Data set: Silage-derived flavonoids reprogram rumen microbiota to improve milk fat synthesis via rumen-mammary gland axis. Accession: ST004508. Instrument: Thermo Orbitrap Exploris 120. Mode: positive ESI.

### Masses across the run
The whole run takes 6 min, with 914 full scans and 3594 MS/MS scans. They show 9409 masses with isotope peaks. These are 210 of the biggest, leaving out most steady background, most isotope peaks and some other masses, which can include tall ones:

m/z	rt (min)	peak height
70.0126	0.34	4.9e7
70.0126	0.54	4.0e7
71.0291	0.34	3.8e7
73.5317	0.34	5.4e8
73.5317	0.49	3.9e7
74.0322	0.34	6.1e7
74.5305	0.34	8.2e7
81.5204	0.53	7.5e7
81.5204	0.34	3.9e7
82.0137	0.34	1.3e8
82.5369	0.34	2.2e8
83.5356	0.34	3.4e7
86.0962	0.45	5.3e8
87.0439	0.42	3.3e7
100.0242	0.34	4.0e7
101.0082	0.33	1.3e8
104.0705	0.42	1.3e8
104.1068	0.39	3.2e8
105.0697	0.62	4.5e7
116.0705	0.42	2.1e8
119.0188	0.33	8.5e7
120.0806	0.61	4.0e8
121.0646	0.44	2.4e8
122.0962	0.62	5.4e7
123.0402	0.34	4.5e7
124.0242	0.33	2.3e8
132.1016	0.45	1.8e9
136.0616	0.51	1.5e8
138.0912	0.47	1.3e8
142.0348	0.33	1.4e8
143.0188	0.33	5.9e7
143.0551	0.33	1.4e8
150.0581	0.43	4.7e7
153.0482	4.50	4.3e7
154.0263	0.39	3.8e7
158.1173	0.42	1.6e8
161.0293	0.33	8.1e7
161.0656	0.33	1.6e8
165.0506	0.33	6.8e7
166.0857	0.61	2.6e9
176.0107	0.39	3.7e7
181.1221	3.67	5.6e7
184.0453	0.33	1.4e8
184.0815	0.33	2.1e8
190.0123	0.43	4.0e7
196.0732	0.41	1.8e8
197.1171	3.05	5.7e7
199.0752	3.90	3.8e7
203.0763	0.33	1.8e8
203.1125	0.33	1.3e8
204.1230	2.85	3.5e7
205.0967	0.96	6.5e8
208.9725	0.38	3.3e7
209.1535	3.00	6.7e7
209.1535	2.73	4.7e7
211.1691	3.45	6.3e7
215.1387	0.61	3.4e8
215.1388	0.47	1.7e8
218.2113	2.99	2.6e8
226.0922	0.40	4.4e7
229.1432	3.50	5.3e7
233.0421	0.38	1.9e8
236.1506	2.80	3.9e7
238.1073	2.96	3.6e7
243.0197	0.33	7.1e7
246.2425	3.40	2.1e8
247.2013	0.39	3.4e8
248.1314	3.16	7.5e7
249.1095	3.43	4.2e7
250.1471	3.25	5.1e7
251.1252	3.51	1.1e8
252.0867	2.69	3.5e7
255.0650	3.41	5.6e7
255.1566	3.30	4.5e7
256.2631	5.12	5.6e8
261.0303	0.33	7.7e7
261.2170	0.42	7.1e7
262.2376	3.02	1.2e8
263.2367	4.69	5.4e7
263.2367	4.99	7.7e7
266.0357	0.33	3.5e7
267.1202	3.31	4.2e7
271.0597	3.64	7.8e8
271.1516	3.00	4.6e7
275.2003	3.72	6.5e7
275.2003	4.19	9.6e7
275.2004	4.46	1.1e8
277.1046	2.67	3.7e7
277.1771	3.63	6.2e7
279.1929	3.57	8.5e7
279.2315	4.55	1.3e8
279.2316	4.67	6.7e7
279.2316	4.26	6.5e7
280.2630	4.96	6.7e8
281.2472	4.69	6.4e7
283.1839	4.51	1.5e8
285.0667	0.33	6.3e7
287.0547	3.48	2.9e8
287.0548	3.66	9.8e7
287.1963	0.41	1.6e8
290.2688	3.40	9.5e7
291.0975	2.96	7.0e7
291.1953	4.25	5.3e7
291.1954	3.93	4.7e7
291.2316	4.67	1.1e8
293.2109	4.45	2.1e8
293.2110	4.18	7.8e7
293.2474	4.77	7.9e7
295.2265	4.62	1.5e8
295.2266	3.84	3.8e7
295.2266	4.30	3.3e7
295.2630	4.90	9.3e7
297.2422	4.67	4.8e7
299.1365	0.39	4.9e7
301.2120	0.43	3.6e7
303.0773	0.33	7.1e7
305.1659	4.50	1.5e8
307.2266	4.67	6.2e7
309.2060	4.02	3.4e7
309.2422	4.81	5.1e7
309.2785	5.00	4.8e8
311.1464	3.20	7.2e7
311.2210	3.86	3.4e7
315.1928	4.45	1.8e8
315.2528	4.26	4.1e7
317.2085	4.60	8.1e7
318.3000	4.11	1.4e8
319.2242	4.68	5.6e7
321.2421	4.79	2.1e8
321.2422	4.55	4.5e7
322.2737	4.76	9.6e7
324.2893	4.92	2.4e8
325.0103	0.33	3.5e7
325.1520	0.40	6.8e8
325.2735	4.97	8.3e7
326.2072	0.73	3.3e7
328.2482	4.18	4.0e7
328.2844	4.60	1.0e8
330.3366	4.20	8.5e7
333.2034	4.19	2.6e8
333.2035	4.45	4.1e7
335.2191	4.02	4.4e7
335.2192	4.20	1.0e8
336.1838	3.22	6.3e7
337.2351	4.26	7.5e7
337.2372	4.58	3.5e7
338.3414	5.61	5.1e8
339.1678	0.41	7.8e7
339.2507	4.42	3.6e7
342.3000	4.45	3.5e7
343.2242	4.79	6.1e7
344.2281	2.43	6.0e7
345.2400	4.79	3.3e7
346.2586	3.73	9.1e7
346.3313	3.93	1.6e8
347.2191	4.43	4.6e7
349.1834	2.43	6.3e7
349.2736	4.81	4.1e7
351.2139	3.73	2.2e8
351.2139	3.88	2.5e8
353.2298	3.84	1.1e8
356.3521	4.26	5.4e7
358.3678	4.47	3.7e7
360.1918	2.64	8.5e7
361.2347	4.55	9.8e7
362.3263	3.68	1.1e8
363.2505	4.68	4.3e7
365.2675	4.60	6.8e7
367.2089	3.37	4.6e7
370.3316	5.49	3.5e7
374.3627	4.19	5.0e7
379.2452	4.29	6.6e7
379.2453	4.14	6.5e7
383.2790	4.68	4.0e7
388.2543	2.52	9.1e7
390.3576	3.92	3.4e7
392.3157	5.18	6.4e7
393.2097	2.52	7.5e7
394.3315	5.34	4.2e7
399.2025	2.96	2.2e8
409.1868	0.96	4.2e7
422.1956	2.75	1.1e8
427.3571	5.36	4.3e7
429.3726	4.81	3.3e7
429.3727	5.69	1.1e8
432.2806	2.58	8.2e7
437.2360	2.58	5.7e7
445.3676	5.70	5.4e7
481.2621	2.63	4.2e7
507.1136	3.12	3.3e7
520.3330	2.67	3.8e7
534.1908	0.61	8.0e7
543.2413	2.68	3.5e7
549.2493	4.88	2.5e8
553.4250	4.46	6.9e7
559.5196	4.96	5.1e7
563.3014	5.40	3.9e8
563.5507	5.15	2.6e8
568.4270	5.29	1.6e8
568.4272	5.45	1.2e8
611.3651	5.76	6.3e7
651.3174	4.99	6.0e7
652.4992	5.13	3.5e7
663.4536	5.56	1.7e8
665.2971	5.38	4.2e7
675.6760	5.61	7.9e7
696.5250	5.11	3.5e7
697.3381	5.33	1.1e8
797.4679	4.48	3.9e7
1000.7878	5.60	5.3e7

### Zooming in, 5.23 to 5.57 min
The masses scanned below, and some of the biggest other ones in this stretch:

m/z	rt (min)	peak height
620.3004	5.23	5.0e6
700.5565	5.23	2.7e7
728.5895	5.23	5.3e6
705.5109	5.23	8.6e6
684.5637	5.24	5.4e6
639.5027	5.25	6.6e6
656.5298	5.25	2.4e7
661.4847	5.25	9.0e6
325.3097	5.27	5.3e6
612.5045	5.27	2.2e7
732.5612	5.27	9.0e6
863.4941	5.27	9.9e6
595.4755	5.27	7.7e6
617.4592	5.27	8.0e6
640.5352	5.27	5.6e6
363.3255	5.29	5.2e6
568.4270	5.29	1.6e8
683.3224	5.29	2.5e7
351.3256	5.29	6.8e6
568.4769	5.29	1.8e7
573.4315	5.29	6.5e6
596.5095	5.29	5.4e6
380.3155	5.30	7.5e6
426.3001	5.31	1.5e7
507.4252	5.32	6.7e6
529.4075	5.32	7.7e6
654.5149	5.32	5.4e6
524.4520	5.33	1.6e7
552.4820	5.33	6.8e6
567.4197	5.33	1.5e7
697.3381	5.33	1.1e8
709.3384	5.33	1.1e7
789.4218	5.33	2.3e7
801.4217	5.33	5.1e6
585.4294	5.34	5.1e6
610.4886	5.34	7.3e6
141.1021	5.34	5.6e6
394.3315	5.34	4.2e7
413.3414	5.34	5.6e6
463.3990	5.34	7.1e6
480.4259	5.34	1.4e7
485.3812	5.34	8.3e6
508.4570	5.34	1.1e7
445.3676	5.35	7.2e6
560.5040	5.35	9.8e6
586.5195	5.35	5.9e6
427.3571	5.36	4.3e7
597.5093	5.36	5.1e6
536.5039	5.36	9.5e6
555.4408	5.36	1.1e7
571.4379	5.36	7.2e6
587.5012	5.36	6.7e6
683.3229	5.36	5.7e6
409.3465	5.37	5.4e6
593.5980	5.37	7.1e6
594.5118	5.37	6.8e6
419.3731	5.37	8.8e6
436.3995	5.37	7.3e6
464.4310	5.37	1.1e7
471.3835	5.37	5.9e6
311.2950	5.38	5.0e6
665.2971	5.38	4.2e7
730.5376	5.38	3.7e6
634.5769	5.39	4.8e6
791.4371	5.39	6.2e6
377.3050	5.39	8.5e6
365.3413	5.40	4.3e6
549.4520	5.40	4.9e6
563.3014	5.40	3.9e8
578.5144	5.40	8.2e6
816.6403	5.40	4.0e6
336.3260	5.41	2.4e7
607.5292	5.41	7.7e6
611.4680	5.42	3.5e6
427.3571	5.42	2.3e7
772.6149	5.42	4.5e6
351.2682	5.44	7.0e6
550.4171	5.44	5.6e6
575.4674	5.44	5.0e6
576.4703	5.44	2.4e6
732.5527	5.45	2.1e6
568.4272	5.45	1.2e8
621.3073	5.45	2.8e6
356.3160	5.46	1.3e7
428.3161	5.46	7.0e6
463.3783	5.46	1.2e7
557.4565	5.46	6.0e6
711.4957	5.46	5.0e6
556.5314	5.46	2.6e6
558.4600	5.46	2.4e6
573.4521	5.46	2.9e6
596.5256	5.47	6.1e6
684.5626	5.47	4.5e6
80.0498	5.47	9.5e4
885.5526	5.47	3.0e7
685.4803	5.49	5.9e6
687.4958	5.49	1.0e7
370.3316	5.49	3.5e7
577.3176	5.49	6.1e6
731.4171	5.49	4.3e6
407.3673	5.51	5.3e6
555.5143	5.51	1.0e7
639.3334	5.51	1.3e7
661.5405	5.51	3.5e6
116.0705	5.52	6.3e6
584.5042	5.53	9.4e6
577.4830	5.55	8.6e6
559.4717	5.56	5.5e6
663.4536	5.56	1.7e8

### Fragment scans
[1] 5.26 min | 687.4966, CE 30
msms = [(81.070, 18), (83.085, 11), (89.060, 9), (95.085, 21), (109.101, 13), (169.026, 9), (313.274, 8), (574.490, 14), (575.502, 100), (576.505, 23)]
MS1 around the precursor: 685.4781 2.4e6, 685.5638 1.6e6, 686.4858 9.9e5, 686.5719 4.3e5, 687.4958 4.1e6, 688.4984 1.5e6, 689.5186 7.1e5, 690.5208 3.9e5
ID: Ion C38H72O8P+, likely [M+H]+ of C38H71O8P; structure open. (p = 0.96). Likely class: Glycerophospholipids.
Peak formulas, by exact mass:
81.070 C6H9+
83.085 C6H11+
95.085 C7H11+
109.101 C8H13+
169.026 C4H10O5P+
313.274 C19H37O3+
575.502 C37H67O4+ (loss of CH5O4P)

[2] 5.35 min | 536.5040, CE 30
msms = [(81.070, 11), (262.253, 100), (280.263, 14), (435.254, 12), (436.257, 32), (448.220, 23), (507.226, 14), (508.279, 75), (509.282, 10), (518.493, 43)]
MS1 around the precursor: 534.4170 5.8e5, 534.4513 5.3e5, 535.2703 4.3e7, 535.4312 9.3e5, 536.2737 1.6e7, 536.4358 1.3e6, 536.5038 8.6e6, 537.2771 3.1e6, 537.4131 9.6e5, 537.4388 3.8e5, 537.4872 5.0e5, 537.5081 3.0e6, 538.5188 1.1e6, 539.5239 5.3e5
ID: Best ion formula, uncertain: C34H66NO3+. This spectrum alone may not be enough to confirm it. (p = 0.76) The spectrum may be mixed.
Peak formulas, by exact mass:
81.070 C6H9+
262.253 C18H32N+
280.263 C18H34NO+
518.493 C34H64NO2+ (loss of H2O)

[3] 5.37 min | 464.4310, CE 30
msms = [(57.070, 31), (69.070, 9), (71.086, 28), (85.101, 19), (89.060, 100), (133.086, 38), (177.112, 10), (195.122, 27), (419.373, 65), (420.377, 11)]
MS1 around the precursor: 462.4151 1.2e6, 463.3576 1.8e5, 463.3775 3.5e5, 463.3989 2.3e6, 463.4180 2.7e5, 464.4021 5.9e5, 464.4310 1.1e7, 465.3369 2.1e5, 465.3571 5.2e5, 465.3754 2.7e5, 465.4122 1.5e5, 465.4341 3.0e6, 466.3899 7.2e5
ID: Ion C26H58NO5+, likely [M+NH4]+ of C26H54O5; structure open. (p = 0.77).
Peak formulas, by exact mass:
57.070 C4H9+
69.070 C5H9+
71.086 C5H11+
85.101 C6H13+
195.122 C8H19O5+
419.373 C24H51O5+ (loss of C2H7N)
Candidates for C26H54O5 [M+NH4]+, with the chance of each:
2-[2-[2-(2-octadecoxyethoxy)ethoxy]ethoxy]ethanol, CCCCCCCCCCCCCCCCCCOCCOCCOCCOCCO: 0.44
none of these: 0.56

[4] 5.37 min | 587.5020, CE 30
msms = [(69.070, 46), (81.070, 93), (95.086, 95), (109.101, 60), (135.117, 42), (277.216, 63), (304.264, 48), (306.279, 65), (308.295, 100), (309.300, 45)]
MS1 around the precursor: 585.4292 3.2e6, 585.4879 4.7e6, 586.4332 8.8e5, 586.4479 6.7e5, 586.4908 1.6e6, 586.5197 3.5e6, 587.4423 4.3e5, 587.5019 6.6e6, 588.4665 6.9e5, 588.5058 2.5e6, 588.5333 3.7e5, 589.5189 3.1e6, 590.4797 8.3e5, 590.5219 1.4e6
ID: Composition C38H67O4+; not identified further. This scan alone may not settle the call. (p = 0.95).
Peak formulas, by exact mass:
69.070 C5H9+
81.070 C6H9+
95.086 C7H11+
109.101 C8H13+
135.117 C10H15+
277.216 C18H29O2+

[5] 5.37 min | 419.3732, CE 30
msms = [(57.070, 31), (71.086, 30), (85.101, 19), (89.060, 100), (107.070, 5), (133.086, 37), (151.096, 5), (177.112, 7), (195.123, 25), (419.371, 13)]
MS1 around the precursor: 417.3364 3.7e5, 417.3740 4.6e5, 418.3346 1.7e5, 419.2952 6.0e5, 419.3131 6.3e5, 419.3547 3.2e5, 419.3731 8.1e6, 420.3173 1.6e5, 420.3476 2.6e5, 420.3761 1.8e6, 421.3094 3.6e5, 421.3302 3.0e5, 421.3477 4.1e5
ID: Comes out with scan 3, which has this ion among its fragments, so it may be a piece broken off in the ion source. Without that clue: Ion C24H51O5+, likely [M+H]+ of C24H50O5; structure open. (p = 0.98). Likely class: Organooxygen compounds.
Peak formulas, by exact mass:
57.070 C4H9+
71.086 C5H11+
85.101 C6H13+
107.070 C4H11O3+
151.096 C6H15O4+
195.123 C8H19O5+
419.371 C24H51O5+ (precursor)
Candidates for C24H50O5 [M+H]+, with the chance of each:
2-[2-[2-(2-hexadecoxyethoxy)ethoxy]ethoxy]ethanol, CCCCCCCCCCCCCCCCOCCOCCOCCOCCO: 0.49
none of these: 0.51

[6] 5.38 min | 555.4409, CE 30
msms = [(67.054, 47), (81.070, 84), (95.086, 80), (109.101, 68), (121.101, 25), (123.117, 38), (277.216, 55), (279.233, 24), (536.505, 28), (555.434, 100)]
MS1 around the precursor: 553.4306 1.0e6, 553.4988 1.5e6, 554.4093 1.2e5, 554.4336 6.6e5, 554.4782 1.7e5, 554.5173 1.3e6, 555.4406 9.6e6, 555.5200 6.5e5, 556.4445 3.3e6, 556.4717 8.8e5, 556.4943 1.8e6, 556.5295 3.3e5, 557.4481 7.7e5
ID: By mass alone: 123.117 C9H15+, 121.101 C9H13+, 109.101 C8H13+, 95.086 C7H11+, 81.070 C6H9+, 67.054 C5H7+.

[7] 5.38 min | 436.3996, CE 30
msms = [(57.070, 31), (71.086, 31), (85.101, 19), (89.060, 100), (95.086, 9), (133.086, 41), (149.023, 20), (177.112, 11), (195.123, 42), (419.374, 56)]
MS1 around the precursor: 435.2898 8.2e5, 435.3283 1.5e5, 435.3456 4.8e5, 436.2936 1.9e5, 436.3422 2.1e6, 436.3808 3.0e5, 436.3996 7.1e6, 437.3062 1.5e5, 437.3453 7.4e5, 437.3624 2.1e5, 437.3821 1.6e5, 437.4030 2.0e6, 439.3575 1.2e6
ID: [M+NH4]+ of C24H50O5; a weak lead is 2-[2-[2-(2-hexadecoxyethoxy)ethoxy]ethoxy]ethanol, CCCCCCCCCCCCCCCCOCCOCCOCCOCCO or something close to it. (p = 0.52).
Peak formulas, by exact mass:
57.070 C4H9+
71.086 C5H11+
85.101 C6H13+
95.086 C7H11+
195.123 C8H19O5+
419.374 C24H51O5+ (loss of NH3)
Candidates for C24H50O5 [M+NH4]+, with the chance of each:
2-[2-[2-(2-hexadecoxyethoxy)ethoxy]ethoxy]ethanol, CCCCCCCCCCCCCCCCOCCOCCOCCOCCO: 0.43
none of these: 0.57

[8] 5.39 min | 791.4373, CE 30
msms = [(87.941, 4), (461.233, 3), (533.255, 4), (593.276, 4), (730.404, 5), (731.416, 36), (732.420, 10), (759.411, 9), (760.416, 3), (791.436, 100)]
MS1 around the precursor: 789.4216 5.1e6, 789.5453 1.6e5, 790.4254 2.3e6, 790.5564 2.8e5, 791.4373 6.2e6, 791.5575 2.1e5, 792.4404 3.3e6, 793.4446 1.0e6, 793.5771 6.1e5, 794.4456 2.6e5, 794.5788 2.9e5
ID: Losses from the precursor: CH4O to 759.411, C2H4O2 to 731.416.

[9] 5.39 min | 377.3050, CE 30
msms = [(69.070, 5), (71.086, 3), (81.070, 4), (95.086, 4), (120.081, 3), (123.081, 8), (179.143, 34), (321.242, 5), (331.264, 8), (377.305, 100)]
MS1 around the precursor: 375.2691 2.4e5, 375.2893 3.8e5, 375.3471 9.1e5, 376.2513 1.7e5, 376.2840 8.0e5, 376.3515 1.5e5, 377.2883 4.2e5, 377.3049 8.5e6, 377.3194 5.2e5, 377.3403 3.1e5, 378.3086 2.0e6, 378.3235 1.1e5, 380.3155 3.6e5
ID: Composition C24H41O3+; not identified further. (p = 0.99). Likely class: Fatty Acyls.
Peak formulas, by exact mass:
69.070 C5H9+
71.086 C5H11+
81.070 C6H9+
95.086 C7H11+
123.081 C8H11O+
179.143 C12H19O+ (loss of C12H22O2)
321.242 C20H33O3+ (loss of C4H8)
331.264 C22H35O2+ (loss of C2H6O)
377.305 C24H41O3+ (precursor)

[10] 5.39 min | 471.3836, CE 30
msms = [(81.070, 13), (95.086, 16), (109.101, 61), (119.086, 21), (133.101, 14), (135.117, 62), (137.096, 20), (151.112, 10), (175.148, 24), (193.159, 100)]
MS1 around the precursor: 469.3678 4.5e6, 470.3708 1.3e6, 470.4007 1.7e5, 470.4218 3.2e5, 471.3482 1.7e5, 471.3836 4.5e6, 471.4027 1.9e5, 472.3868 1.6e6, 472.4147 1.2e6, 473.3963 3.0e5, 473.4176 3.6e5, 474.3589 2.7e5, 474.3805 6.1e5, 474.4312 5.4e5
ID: Best ion formula, uncertain: C31H51O3+. (p = 0.53).
Peak formulas, by exact mass:
81.070 C6H9+
95.086 C7H11+
109.101 C8H13+
119.086 C9H11+
133.101 C10H13+
135.117 C10H15+
137.096 C9H13O+
151.112 C10H15O+
175.148 C13H19+
193.159 C13H21O+

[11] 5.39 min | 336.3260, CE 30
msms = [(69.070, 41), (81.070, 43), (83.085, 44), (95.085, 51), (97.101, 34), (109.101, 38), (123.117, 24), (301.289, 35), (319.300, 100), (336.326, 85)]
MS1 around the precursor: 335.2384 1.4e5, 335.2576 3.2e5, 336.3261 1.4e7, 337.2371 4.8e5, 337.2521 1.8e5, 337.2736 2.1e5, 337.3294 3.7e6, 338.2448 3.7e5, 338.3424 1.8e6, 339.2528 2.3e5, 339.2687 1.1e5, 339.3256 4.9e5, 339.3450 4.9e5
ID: Ion C22H42NO+, likely [M+H]+ of C22H41NO; structure open. (p = 0.93).
Peak formulas, by exact mass:
69.070 C5H9+
81.070 C6H9+
83.085 C6H11+
95.085 C7H11+
97.101 C7H13+
109.101 C8H13+
123.117 C9H15+
301.289 C22H37+ (loss of H2O + NH3)
319.300 C22H39O+ (loss of NH3)
336.326 C22H42NO+ (precursor)

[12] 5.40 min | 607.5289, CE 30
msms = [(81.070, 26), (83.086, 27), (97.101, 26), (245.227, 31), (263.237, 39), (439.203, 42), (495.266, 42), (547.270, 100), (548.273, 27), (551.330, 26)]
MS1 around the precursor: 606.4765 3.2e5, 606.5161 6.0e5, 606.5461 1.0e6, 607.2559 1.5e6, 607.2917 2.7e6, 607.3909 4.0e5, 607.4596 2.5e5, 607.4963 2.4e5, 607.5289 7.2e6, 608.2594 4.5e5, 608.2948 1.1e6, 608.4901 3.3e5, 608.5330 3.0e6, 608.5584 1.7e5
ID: By mass alone: 97.101 C7H13+, 83.086 C6H11+, 81.070 C6H9+.

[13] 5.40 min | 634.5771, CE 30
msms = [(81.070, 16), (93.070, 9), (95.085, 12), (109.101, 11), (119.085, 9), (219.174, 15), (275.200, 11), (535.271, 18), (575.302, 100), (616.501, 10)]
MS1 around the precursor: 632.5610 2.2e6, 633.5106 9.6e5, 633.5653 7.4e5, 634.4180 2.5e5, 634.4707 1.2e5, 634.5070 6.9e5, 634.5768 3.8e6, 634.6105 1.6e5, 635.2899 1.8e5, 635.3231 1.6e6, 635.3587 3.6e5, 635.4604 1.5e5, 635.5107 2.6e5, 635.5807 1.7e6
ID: Best ion formula, uncertain: C40H76NO4+. Another ion of the same compound would help confirm this. Much of the strong signal is not assigned to this ion.

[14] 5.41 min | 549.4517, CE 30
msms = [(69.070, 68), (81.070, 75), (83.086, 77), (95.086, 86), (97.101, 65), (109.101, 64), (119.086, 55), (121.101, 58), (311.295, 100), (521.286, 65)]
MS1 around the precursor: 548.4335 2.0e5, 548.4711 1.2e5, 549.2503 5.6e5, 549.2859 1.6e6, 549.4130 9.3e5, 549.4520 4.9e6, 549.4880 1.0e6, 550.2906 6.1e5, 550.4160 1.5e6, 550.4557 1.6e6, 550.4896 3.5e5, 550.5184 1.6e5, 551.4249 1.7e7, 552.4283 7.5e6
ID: Best formula C34H60O5 as [M+H]+; not identified further.
Peak formulas, by exact mass:
69.070 C5H9+
81.070 C6H9+
83.086 C6H11+
95.086 C7H11+
97.101 C7H13+
109.101 C8H13+
119.086 C9H11+
121.101 C9H13+
311.295 C20H39O2+

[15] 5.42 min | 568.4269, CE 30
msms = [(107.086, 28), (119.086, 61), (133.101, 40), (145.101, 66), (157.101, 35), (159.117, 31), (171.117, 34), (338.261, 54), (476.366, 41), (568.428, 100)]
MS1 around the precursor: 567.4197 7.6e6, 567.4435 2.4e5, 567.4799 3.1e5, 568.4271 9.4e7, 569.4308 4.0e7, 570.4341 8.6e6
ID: Ranked ion formulas (unconfirmed): C36H59NO2P+, score 0.27. By mass alone: 171.117 C13H15+, 159.117 C12H15+, 157.101 C12H13+, 145.101 C11H13+, 133.101 C10H13+, 119.086 C9H11+, 107.086 C8H11+.

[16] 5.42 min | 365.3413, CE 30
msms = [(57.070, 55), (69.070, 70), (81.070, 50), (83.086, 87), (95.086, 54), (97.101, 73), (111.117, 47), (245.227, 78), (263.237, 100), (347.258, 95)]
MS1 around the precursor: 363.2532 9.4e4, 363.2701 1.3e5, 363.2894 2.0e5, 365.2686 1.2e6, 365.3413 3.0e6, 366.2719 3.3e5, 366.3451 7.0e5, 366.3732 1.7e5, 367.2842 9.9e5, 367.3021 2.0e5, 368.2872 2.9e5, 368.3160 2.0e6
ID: Best ion formula, uncertain: C24H45O2+. This spectrum alone may not be enough to confirm it. (p = 0.61).
Peak formulas, by exact mass:
57.070 C4H9+
69.070 C5H9+
81.070 C6H9+
83.086 C6H11+
95.086 C7H11+
97.101 C7H13+
111.117 C8H15+
263.237 C18H31O+ (loss of C6H14O)

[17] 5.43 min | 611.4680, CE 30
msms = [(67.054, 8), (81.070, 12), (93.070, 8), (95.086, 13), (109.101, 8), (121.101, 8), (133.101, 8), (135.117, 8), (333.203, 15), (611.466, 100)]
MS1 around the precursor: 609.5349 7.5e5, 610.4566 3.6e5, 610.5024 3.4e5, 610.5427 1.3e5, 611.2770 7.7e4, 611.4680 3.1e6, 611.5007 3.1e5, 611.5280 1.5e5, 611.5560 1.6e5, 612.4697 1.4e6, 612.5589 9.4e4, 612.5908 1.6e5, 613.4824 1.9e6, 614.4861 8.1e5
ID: Composition C39H63O5+; not identified further. (p = 0.99).
Peak formulas, by exact mass:
67.054 C5H7+
81.070 C6H9+
93.070 C7H9+
95.086 C7H11+
109.101 C8H13+
121.101 C9H13+
133.101 C10H13+
135.117 C10H15+
611.466 C39H63O5+ (precursor)

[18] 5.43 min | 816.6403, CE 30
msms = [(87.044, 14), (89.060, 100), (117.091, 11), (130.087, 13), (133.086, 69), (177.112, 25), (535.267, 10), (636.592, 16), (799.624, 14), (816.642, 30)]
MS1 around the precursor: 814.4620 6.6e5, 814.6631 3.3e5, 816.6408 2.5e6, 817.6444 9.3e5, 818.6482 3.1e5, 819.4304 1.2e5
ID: Ion C42H90NO13+, likely [M+NH4]+ of C42H86O13; structure open. (p = 0.74).
Peak formulas, by exact mass:
87.044 C4H7O2+
89.060 C4H9O2+
117.091 C6H13O2+
133.086 C6H13O3+
177.112 C8H17O4+
636.592 C40H78NO4+
816.642 C42H90NO13+ (precursor)
Candidates for C42H86O13 [M+NH4]+, with the chance of each:
CCCCCCCCCCCCCCCCCCOCCOCCOCCOCCOCCOCCOCCOCCOCCOCCOCCOCCO: 0.21
none of these: 0.79

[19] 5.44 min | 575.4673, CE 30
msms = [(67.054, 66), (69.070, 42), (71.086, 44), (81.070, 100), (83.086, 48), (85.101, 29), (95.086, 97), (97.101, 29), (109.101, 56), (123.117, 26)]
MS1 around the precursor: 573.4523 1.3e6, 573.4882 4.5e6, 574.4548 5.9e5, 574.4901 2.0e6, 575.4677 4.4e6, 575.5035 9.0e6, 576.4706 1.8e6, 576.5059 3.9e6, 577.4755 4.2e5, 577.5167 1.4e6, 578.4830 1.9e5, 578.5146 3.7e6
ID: Best ion formula, uncertain: C36H63O5+. The spectrum may be mixed.
Peak formulas, by exact mass:
67.054 C5H7+
69.070 C5H9+
71.086 C5H11+
81.070 C6H9+
83.086 C6H11+
85.101 C6H13+
95.086 C7H11+
97.101 C7H13+
109.101 C8H13+
123.117 C9H15+

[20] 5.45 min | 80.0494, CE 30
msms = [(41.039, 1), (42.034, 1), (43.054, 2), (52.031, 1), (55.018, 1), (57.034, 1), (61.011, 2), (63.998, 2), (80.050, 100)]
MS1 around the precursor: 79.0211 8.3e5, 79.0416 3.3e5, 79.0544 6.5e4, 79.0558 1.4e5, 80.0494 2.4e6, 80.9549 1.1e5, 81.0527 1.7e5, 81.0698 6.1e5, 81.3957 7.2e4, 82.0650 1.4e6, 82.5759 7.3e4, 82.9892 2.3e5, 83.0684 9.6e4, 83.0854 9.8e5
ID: Best ion formula, uncertain: C5H6N+.

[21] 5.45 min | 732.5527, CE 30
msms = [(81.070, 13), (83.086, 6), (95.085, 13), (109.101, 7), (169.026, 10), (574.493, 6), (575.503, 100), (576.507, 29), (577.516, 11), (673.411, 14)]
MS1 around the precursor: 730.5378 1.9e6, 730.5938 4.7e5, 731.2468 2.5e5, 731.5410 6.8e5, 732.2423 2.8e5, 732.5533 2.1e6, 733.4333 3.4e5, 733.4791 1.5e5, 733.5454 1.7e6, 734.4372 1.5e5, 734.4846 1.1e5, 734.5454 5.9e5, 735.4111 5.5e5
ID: Best ion formula, uncertain: C40H79NO8P+. (p = 0.59).
Peak formulas, by exact mass:
81.070 C6H9+
83.086 C6H11+
95.085 C7H11+
109.101 C8H13+
169.026 C4H10O5P+
575.503 C37H67O4+

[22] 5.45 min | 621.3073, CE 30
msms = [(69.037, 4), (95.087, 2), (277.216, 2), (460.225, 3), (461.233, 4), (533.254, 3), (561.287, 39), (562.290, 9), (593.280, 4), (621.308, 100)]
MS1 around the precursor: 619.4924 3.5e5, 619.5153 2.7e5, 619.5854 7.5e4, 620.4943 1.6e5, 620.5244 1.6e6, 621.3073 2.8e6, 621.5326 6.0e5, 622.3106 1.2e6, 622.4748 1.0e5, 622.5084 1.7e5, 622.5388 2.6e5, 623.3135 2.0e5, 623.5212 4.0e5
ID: Ion C37H41N4O5+, likely [M+H]+ of C37H40N4O5; structure open. (p = 0.76). Likely class: Tetrapyrroles and derivatives.
Peak formulas, by exact mass:
277.216 C18H29O2+
533.254 C33H33N4O3+ (loss of C4H8O2)
561.287 C35H37N4O3+ (loss of C2H4O2)
621.308 C37H41N4O5+ (precursor)
Candidates for C37H40N4O5 [M+H]+, with the chance of each:
C=Cc1c(C)c2cc3nc(c4c5[nH]c(cc6nc(cc1[nH]2)C(C)=C6CC)c(C)c5C(=C)C4(O)C(=O)OC)C(CCC(=O)OCC)C3: 0.07
CCC1=C(C)C2=NC1=CC1=C(C)C3=C(O)CC(=C4NC(=CC5=NC(=C2)C(C=CCOC(C)=O)=C5C)C(C)C4CCC(=O)OC)C3=N1: 0.06
none of these: 0.87

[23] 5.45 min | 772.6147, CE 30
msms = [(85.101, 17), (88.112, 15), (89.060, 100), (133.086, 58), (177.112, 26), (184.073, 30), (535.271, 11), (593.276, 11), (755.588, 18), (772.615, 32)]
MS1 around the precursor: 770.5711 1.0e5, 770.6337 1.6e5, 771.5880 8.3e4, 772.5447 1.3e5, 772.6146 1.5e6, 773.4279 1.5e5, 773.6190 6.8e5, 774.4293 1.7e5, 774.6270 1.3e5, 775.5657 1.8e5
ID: Losses from the precursor: NH3 to 755.588. By mass alone: 133.086 C6H13O3+, 89.060 C4H9O2+, 88.112 C5H14N+, 85.101 C6H13+.

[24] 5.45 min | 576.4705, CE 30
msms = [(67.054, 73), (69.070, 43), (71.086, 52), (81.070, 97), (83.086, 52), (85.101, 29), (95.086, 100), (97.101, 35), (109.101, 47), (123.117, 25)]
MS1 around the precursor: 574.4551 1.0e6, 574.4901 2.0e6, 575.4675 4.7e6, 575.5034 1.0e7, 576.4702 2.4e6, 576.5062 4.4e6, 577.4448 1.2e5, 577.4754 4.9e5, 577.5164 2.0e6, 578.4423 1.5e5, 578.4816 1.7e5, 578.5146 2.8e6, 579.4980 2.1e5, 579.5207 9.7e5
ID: Best ion formula, uncertain: C36H63O5+. The spectrum may be mixed.

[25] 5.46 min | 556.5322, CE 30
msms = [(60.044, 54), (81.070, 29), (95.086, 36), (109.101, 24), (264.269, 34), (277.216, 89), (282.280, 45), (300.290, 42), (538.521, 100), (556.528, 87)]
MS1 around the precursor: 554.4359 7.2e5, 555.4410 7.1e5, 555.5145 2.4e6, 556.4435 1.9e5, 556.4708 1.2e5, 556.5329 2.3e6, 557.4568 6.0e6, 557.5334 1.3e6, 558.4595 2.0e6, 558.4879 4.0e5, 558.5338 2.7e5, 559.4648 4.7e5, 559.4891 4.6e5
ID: Tentatively the lipid Cer 34:0;O3 (C34H69NO4, [M+H]+). (p = 0.67).
Peak formulas, by exact mass:
60.044 C2H6NO+
81.070 C6H9+
95.086 C7H11+
109.101 C8H13+
264.269 C18H34N+
277.216 C18H29O2+
282.280 C18H36NO+
300.290 C18H38NO2+
538.521 C34H68NO3+ (loss of H2O)
556.528 C34H70NO4+ (precursor)

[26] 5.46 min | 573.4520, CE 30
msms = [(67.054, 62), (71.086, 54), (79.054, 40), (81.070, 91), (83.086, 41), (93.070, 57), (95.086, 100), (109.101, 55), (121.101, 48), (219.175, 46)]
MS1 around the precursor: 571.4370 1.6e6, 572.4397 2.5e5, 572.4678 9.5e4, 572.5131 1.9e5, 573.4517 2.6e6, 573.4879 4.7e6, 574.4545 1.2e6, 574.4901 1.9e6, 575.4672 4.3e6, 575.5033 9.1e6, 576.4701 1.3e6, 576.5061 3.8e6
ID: Ranked ion formulas (unconfirmed): C36H61O5+, score 0.74. Under C36H61O5+: assigned ions: 219.175 C15H23O+, 121.101 C9H13+, 109.101 C8H13+, 95.086 C7H11+, 93.070 C7H9+, 83.086 C6H11+, 81.070 C6H9+, 79.054 C6H7+, 71.086 C5H11+, 67.054 C5H7+. The spectrum may be mixed.

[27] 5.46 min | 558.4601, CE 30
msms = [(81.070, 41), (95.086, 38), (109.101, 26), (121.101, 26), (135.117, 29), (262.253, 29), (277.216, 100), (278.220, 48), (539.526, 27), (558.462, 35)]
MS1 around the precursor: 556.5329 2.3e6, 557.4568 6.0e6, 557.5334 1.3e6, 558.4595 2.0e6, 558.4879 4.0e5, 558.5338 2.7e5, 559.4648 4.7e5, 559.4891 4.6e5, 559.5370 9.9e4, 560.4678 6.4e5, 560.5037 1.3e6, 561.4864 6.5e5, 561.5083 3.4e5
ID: Best ion formula, uncertain: C36H61O4+. The selected precursor is its M+1 isotope peak. (p = 0.84)

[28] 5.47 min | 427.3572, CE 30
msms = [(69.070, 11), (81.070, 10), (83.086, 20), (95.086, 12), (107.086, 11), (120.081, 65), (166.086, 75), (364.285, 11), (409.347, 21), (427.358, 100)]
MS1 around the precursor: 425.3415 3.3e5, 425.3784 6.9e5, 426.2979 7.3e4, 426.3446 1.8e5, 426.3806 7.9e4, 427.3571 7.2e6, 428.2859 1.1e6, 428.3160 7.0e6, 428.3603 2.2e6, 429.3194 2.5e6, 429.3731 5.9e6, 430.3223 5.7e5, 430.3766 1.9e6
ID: Losses from the precursor: H2O to 409.347. By mass alone: 120.081 C8H10N+, 107.086 C8H11+, 95.086 C7H11+, 83.086 C6H11+, 81.070 C6H9+, 69.070 C5H9+.

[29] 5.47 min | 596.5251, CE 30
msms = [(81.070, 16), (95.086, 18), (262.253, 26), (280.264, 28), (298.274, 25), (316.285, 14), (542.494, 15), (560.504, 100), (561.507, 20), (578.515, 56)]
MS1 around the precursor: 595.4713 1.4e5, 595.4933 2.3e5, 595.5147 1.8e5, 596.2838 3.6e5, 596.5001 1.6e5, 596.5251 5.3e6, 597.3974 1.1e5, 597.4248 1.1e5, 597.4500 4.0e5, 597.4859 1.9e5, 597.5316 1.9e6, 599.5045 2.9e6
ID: Tentatively the lipid Cer 36:2;O4 (C36H69NO5, [M+H]+). (p = 0.69).
Peak formulas, by exact mass:
81.070 C6H9+
95.086 C7H11+
262.253 C18H32N+
280.264 C18H34NO+
298.274 C18H36NO2+
316.285 C18H38NO3+
542.494 C36H64NO2+ (loss of 3 H2O)
560.504 C36H66NO3+ (loss of 2 H2O)
578.515 C36H68NO4+ (loss of H2O)

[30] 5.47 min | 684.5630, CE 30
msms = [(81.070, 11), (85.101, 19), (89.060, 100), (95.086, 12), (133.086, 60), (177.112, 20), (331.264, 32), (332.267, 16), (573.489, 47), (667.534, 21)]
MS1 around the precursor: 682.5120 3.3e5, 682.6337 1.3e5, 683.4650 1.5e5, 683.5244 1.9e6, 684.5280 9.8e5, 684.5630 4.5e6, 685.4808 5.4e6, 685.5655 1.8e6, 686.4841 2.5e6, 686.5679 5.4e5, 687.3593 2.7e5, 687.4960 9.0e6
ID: [M+NH4]+ of C36H74O10; a weak lead is CCCCCCCCCCCCCCCCCCOCCOCCOCCOCCOCCOCCOCCOCCOCCO or something close to it. (p = 0.52).
Peak formulas, by exact mass:
81.070 C6H9+
85.101 C6H13+
95.086 C7H11+
331.264 C22H35O2+
667.534 C36H75O10+ (loss of NH3)
Candidates for C36H74O10 [M+NH4]+, with the chance of each:
CCCCCCCCCCCCCCCCCCOCCOCCOCCOCCOCCOCCOCCOCCOCCO: 0.37
none of these: 0.63

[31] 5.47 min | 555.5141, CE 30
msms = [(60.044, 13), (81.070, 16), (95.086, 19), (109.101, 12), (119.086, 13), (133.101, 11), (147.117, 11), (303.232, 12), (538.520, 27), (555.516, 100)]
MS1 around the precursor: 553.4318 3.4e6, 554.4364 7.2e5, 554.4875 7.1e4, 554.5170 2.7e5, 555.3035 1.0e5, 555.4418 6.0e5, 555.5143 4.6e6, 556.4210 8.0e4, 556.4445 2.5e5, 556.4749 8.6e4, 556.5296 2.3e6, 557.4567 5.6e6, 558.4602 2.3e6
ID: By mass alone: 147.117 C11H15+, 133.101 C10H13+, 119.086 C9H11+, 109.101 C8H13+, 95.086 C7H11+, 81.070 C6H9+, 60.044 C2H6NO+.

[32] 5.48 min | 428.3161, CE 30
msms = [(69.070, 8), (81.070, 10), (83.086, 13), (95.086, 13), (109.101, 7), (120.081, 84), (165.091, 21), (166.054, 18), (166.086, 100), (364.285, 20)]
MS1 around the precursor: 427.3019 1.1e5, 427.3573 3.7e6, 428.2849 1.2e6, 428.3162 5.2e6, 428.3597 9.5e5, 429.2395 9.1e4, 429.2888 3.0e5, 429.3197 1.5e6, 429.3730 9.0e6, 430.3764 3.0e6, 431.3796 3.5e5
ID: Best ion formula, uncertain: C27H42NO3+. This spectrum alone may not be enough to confirm it. (p = 0.66).
Peak formulas, by exact mass:
69.070 C5H9+
81.070 C6H9+
83.086 C6H11+
95.086 C7H11+
109.101 C8H13+
120.081 C8H10N+
165.091 C10H13O2+
166.086 C9H12NO2+
364.285 C22H38NO3+ (loss of C5H4)

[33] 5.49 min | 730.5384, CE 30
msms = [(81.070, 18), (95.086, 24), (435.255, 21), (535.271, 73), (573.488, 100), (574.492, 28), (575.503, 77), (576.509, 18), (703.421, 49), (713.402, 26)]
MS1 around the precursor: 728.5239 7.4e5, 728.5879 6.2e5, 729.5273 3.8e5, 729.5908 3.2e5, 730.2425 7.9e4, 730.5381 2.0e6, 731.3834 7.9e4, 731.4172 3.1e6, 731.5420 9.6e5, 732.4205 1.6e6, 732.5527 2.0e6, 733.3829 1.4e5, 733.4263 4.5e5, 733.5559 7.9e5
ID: Best ion formula, uncertain: C40H77NO8P+. (p = 0.79).
Peak formulas, by exact mass:
81.070 C6H9+
95.086 C7H11+
573.488 C37H65O4+
575.503 C37H67O4+ (loss of C3H10NO4P)

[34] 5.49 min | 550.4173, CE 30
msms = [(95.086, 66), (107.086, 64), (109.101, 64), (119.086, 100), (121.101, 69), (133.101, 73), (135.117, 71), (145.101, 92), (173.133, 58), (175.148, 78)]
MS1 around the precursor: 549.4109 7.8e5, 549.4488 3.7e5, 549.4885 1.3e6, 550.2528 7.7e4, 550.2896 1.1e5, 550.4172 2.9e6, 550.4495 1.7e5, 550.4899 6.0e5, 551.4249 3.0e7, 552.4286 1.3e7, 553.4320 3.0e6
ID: By mass alone: 173.133 C13H17+, 145.101 C11H13+, 135.117 C10H15+, 133.101 C10H13+, 121.101 C9H13+, 119.086 C9H11+, 109.101 C8H13+, 107.086 C8H11+, 95.086 C7H11+.

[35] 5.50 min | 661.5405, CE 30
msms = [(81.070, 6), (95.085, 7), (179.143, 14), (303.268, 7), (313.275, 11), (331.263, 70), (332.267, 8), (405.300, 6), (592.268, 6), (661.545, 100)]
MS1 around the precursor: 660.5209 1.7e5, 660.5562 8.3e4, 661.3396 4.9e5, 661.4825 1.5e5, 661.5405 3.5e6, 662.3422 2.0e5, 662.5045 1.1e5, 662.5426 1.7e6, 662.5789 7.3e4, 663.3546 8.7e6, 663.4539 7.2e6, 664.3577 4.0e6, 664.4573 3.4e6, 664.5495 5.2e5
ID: Ranked ion formulas (unconfirmed): C41H73O6+, score 0.87. If right, neutral C41H72O6, [M+H]+. Under C41H73O6+: fragments: 405.300 C25H41O4+, 331.263 C22H35O2+, 313.275 C19H37O3+, 303.268 C21H35O+, 179.143 C12H19O+, 95.085 C7H11+, 81.070 C6H9+.

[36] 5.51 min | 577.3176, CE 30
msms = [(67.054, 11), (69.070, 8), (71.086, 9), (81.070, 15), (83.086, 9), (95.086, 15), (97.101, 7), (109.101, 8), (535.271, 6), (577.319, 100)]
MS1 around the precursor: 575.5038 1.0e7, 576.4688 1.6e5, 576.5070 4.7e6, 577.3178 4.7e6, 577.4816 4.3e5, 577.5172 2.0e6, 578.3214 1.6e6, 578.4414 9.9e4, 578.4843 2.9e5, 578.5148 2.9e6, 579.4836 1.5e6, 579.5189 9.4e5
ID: Ranked ion formulas (unconfirmed): C26H50NaO12+, score 0.14; C35H45O7+, score 0.09. Losses from the precursor: C3H6 to 535.271. By mass alone: 109.101 C8H13+, 97.101 C7H13+, 95.086 C7H11+, 83.086 C6H11+, 81.070 C6H9+, 71.086 C5H11+, 69.070 C5H9+, 67.054 C5H7+.

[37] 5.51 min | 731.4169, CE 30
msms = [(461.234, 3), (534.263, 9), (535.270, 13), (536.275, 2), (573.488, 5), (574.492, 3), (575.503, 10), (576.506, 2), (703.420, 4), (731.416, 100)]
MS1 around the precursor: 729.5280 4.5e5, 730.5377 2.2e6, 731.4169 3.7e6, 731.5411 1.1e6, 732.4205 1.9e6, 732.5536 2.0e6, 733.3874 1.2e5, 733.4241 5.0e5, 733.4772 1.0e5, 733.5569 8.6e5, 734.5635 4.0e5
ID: Losses from the precursor: CO to 703.420.

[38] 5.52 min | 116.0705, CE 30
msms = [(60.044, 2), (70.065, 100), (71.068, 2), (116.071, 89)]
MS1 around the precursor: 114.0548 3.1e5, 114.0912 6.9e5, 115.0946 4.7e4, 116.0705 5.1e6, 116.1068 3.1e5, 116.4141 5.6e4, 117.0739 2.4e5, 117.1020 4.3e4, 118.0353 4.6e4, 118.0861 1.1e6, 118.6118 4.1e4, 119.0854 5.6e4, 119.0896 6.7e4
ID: Ion C5H10NO2+, likely [M+H]+ of C5H9NO2; structure open. (p = 0.77).
Peak formulas, by exact mass:
70.065 C4H8N+ (loss of CH2O2)
116.071 C5H10NO2+ (precursor)
Candidates for C5H9NO2 [M+H]+, with the chance of each:
Proline, O=C(O)C1CCCN1: 0.34
2-amino-3-methylbut-3-enoic acid, C=C(C)C(N)C(=O)O: 0.03
none of these: 0.63

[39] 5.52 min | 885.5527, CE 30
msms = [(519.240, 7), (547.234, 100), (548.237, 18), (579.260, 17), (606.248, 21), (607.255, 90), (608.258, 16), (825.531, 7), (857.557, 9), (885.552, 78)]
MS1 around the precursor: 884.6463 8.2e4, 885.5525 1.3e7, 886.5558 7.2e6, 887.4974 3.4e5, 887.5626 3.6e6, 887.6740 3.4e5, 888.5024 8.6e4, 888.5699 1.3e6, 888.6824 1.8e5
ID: Ion C55H73N4O6+, likely [M+H]+ of C55H72N4O6; structure open. (p = 0.88).
Peak formulas, by exact mass:
519.240 C32H31N4O3+
547.234 C33H31N4O4+
579.260 C34H35N4O5+
606.248 C35H34N4O6+•
607.255 C35H35N4O6+
825.531 C53H69N4O4+ (loss of C2H4O2)
857.557 C54H73N4O5+ (loss of CO)
885.552 C55H73N4O6+ (precursor)

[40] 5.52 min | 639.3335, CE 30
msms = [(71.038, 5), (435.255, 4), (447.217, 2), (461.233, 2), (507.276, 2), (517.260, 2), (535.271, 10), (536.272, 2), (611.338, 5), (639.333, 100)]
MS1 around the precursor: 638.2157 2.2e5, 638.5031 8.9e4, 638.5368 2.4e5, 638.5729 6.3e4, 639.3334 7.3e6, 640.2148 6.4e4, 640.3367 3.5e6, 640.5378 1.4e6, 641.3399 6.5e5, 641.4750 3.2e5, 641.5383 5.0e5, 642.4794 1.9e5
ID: Losses from the precursor: CO to 611.338.

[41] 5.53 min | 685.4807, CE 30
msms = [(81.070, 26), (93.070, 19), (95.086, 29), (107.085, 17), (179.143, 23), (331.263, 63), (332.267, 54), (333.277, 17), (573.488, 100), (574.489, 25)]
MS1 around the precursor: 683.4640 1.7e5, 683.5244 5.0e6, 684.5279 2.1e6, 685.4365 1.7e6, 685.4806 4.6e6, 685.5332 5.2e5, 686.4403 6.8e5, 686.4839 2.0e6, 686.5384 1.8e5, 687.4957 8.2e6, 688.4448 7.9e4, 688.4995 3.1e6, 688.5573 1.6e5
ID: Ion C38H70O8P+, likely [M+H]+ of C38H69O8P; structure open. (p = 0.86). Likely class: Glycerophospholipids.
Peak formulas, by exact mass:
81.070 C6H9+
93.070 C7H9+
95.086 C7H11+
107.085 C8H11+
179.143 C12H19O+
331.263 C22H35O2+
573.488 C37H65O4+ (loss of CH5O4P)

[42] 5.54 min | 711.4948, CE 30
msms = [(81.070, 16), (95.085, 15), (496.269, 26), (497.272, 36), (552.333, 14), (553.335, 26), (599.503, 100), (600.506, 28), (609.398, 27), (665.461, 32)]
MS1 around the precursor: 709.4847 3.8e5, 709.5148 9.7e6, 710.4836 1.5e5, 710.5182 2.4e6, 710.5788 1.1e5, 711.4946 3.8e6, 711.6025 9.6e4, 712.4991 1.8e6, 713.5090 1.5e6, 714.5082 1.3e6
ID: Best ion formula, uncertain: C40H72O8P+. This scan alone may not settle the call.

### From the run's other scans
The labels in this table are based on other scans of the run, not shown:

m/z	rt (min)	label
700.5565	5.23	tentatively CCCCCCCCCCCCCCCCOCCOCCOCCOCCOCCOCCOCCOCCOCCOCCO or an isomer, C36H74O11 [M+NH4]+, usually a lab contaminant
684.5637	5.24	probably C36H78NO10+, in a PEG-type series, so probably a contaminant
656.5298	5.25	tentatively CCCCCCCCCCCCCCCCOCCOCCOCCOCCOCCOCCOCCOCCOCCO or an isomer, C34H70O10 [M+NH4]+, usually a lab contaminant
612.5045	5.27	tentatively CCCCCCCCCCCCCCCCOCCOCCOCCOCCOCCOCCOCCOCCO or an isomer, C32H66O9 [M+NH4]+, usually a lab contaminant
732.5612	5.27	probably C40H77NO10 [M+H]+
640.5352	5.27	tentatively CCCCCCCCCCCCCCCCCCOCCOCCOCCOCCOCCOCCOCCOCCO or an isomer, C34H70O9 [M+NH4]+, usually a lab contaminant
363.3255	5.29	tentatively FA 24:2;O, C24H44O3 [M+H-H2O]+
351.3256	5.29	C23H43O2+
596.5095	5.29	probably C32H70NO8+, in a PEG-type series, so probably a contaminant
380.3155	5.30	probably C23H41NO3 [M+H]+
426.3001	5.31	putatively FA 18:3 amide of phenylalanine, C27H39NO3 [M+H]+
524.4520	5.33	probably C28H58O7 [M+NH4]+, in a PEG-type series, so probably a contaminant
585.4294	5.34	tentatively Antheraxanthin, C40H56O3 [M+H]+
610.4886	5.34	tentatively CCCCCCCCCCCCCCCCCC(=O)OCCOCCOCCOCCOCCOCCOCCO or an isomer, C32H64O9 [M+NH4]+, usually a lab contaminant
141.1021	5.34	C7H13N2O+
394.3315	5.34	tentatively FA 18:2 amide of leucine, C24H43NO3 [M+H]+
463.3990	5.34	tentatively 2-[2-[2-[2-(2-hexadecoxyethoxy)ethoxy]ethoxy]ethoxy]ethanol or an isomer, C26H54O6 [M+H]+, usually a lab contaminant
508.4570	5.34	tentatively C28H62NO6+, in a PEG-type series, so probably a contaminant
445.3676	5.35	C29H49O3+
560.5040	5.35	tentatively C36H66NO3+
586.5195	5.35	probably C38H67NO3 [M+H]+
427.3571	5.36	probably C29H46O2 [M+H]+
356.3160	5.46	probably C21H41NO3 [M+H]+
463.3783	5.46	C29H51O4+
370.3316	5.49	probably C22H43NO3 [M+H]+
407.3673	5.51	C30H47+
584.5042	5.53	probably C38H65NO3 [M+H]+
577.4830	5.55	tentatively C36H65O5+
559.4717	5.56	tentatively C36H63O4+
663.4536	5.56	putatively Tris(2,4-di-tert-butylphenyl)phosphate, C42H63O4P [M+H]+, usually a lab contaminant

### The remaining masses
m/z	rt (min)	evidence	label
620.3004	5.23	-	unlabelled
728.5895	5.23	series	likely an ethoxylated polymer, one of a series 44.026 Da apart in neutral mass
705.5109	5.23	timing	probably [M+Na]+ of the molecule that gives 700.5565 (C36H74O11), usually a lab contaminant
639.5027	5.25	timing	probably [M+H]+ of the molecule that gives 656.5298 (tentatively CCCCCCCCCCCCCCCCOCCOCCOCCOCCOCCOCCOCCOCCOCCO or an isomer), usually a lab contaminant
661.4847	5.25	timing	probably [M+Na]+ of the molecule that gives 656.5298 (tentatively CCCCCCCCCCCCCCCCOCCOCCOCCOCCOCCOCCOCCOCCOCCO or an isomer), usually a lab contaminant
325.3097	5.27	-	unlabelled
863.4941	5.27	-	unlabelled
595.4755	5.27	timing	probably [M+H]+ of the molecule that gives 612.5045 (tentatively CCCCCCCCCCCCCCCCOCCOCCOCCOCCOCCOCCOCCOCCO or an isomer), usually a lab contaminant
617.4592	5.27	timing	probably [M+Na]+ of the molecule that gives 612.5045 (tentatively CCCCCCCCCCCCCCCCOCCOCCOCCOCCOCCOCCOCCOCCO or an isomer), usually a lab contaminant
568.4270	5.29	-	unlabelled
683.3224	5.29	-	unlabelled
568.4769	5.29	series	likely an ethoxylated polymer, one of a series 44.026 Da apart in neutral mass
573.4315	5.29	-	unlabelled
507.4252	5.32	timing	probably [M+H]+ of the molecule that gives 524.4520 (C28H58O7), in a PEG-type series, so probably a contaminant
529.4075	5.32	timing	probably [M+Na]+ of the molecule that gives 524.4520 (C28H58O7), in a PEG-type series, so probably a contaminant
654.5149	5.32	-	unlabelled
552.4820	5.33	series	likely an ethoxylated polymer, one of a series 44.026 Da apart in neutral mass
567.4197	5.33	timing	probably [M+H-H2O]+ of the molecule that gives 585.4294 (tentatively Antheraxanthin)
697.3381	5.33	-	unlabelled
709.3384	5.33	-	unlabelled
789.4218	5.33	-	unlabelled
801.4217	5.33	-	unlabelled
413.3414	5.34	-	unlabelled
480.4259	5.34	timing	probably [M+NH4]+ of the molecule that gives 463.3990 (C26H54O6), usually a lab contaminant
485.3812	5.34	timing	probably [M+Na]+ of the molecule that gives 463.3990 (C26H54O6), usually a lab contaminant
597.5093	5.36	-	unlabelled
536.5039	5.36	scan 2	tentatively C34H66NO3+ (the spectrum may be mixed)
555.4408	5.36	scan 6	unlabelled
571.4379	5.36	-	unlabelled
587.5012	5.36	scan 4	probably C38H67O4+
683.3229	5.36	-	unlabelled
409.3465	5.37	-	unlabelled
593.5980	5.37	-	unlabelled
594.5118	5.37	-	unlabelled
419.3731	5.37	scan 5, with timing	probably [M+H]+ of the molecule that gives 436.3995 (C24H50O5), usually a lab contaminant
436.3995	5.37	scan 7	tentatively 2-[2-[2-(2-hexadecoxyethoxy)ethoxy]ethoxy]ethanol or an isomer, C24H50O5 [M+NH4]+, usually a lab contaminant
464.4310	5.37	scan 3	probably C26H54O5 [M+NH4]+, in a PEG-type series, so probably a contaminant
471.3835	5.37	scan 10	tentatively C31H51O3+
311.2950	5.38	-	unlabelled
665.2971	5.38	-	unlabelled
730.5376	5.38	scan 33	tentatively C40H77NO8P+
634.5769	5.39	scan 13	tentatively C40H76NO4+ (the spectrum may be mixed)
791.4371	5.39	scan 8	unlabelled
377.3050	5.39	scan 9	C24H41O3+
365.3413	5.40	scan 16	tentatively C24H45O2+
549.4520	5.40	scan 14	probably C34H60O5 [M+H]+
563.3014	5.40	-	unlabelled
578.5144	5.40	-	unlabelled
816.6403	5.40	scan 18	probably C42H86O13 [M+NH4]+
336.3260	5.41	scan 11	probably C22H41NO [M+H]+
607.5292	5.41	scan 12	unlabelled
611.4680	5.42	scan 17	C39H63O5+
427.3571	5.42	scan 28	unlabelled
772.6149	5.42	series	likely an ethoxylated polymer, one of a series 44.026 Da apart in neutral mass
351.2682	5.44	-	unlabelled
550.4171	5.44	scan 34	unlabelled
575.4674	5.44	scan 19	tentatively C36H63O5+ (the spectrum may be mixed)
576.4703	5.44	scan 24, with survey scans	probably an isotope peak of 575.4674
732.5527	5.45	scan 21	tentatively C40H79NO8P+
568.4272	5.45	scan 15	unlabelled
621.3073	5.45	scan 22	probably C37H40N4O5 [M+H]+
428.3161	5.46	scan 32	tentatively C27H42NO3+
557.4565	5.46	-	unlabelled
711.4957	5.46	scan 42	tentatively C40H72O8P+
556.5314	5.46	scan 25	tentatively Cer 34:0;O3, C34H69NO4 [M+H]+
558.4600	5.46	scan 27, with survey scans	probably an isotope peak of 557.4565
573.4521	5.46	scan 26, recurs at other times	unlabelled (perhaps background, or a peak's tail)
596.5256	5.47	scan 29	tentatively Cer 36:2;O4, C36H69NO5 [M+H]+
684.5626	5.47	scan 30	tentatively CCCCCCCCCCCCCCCCCCOCCOCCOCCOCCOCCOCCOCCOCCOCCO or an isomer, C36H74O10 [M+NH4]+, usually a lab contaminant
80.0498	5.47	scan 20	tentatively C5H6N+
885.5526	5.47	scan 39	probably C55H72N4O6 [M+H]+
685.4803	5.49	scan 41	probably C38H69O8P [M+H]+
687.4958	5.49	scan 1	probably C38H71O8P [M+H]+
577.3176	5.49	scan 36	unlabelled
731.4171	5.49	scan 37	unlabelled
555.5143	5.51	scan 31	unlabelled
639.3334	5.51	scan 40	unlabelled
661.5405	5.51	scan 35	unlabelled
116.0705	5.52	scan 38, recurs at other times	probably C5H9NO2 [M+H]+ (perhaps background, or a peak's tail)

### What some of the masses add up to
- At 5.23 min, 2 masses probably come from one molecule, tentatively CCCCCCCCCCCCCCCCOCCOCCOCCOCCOCCOCCOCCOCCOCCOCCO or an isomer (C36H74O11), usually a lab contaminant: 700.5565 [M+NH4]+ and 705.5109 [M+Na]+.
- At 5.25 min, 3 masses probably come from one molecule, tentatively CCCCCCCCCCCCCCCCOCCOCCOCCOCCOCCOCCOCCOCCOCCO or an isomer (C34H70O10), usually a lab contaminant: 656.5298 [M+NH4]+, 639.5027 [M+H]+ and 661.4847 [M+Na]+.
- At 5.27 min, 3 masses probably come from one molecule, tentatively CCCCCCCCCCCCCCCCOCCOCCOCCOCCOCCOCCOCCOCCO or an isomer (C32H66O9), usually a lab contaminant: 612.5045 [M+NH4]+, 595.4755 [M+H]+ and 617.4592 [M+Na]+.
- At 5.33 min, 3 masses probably come from one molecule, C28H58O7, in a PEG-type series, so probably a contaminant: 524.4520 [M+NH4]+, 507.4252 [M+H]+ and 529.4075 [M+Na]+.
- At 5.34 min, 2 masses probably come from one molecule, tentatively Antheraxanthin (C40H56O3): 585.4294 [M+H]+ and 567.4197 [M+H-H2O]+.
- At 5.34 min, 3 masses probably come from one molecule, tentatively 2-[2-[2-[2-(2-hexadecoxyethoxy)ethoxy]ethoxy]ethoxy]ethanol or an isomer (C26H54O6), usually a lab contaminant: 463.3990 [M+H]+, 485.3812 [M+Na]+ and 480.4259 [M+NH4]+.
- At 5.37 min, 2 masses probably come from one molecule, tentatively 2-[2-[2-(2-hexadecoxyethoxy)ethoxy]ethoxy]ethanol or an isomer (C24H50O5), usually a lab contaminant: 436.3995 [M+NH4]+ and 419.3731 [M+H]+.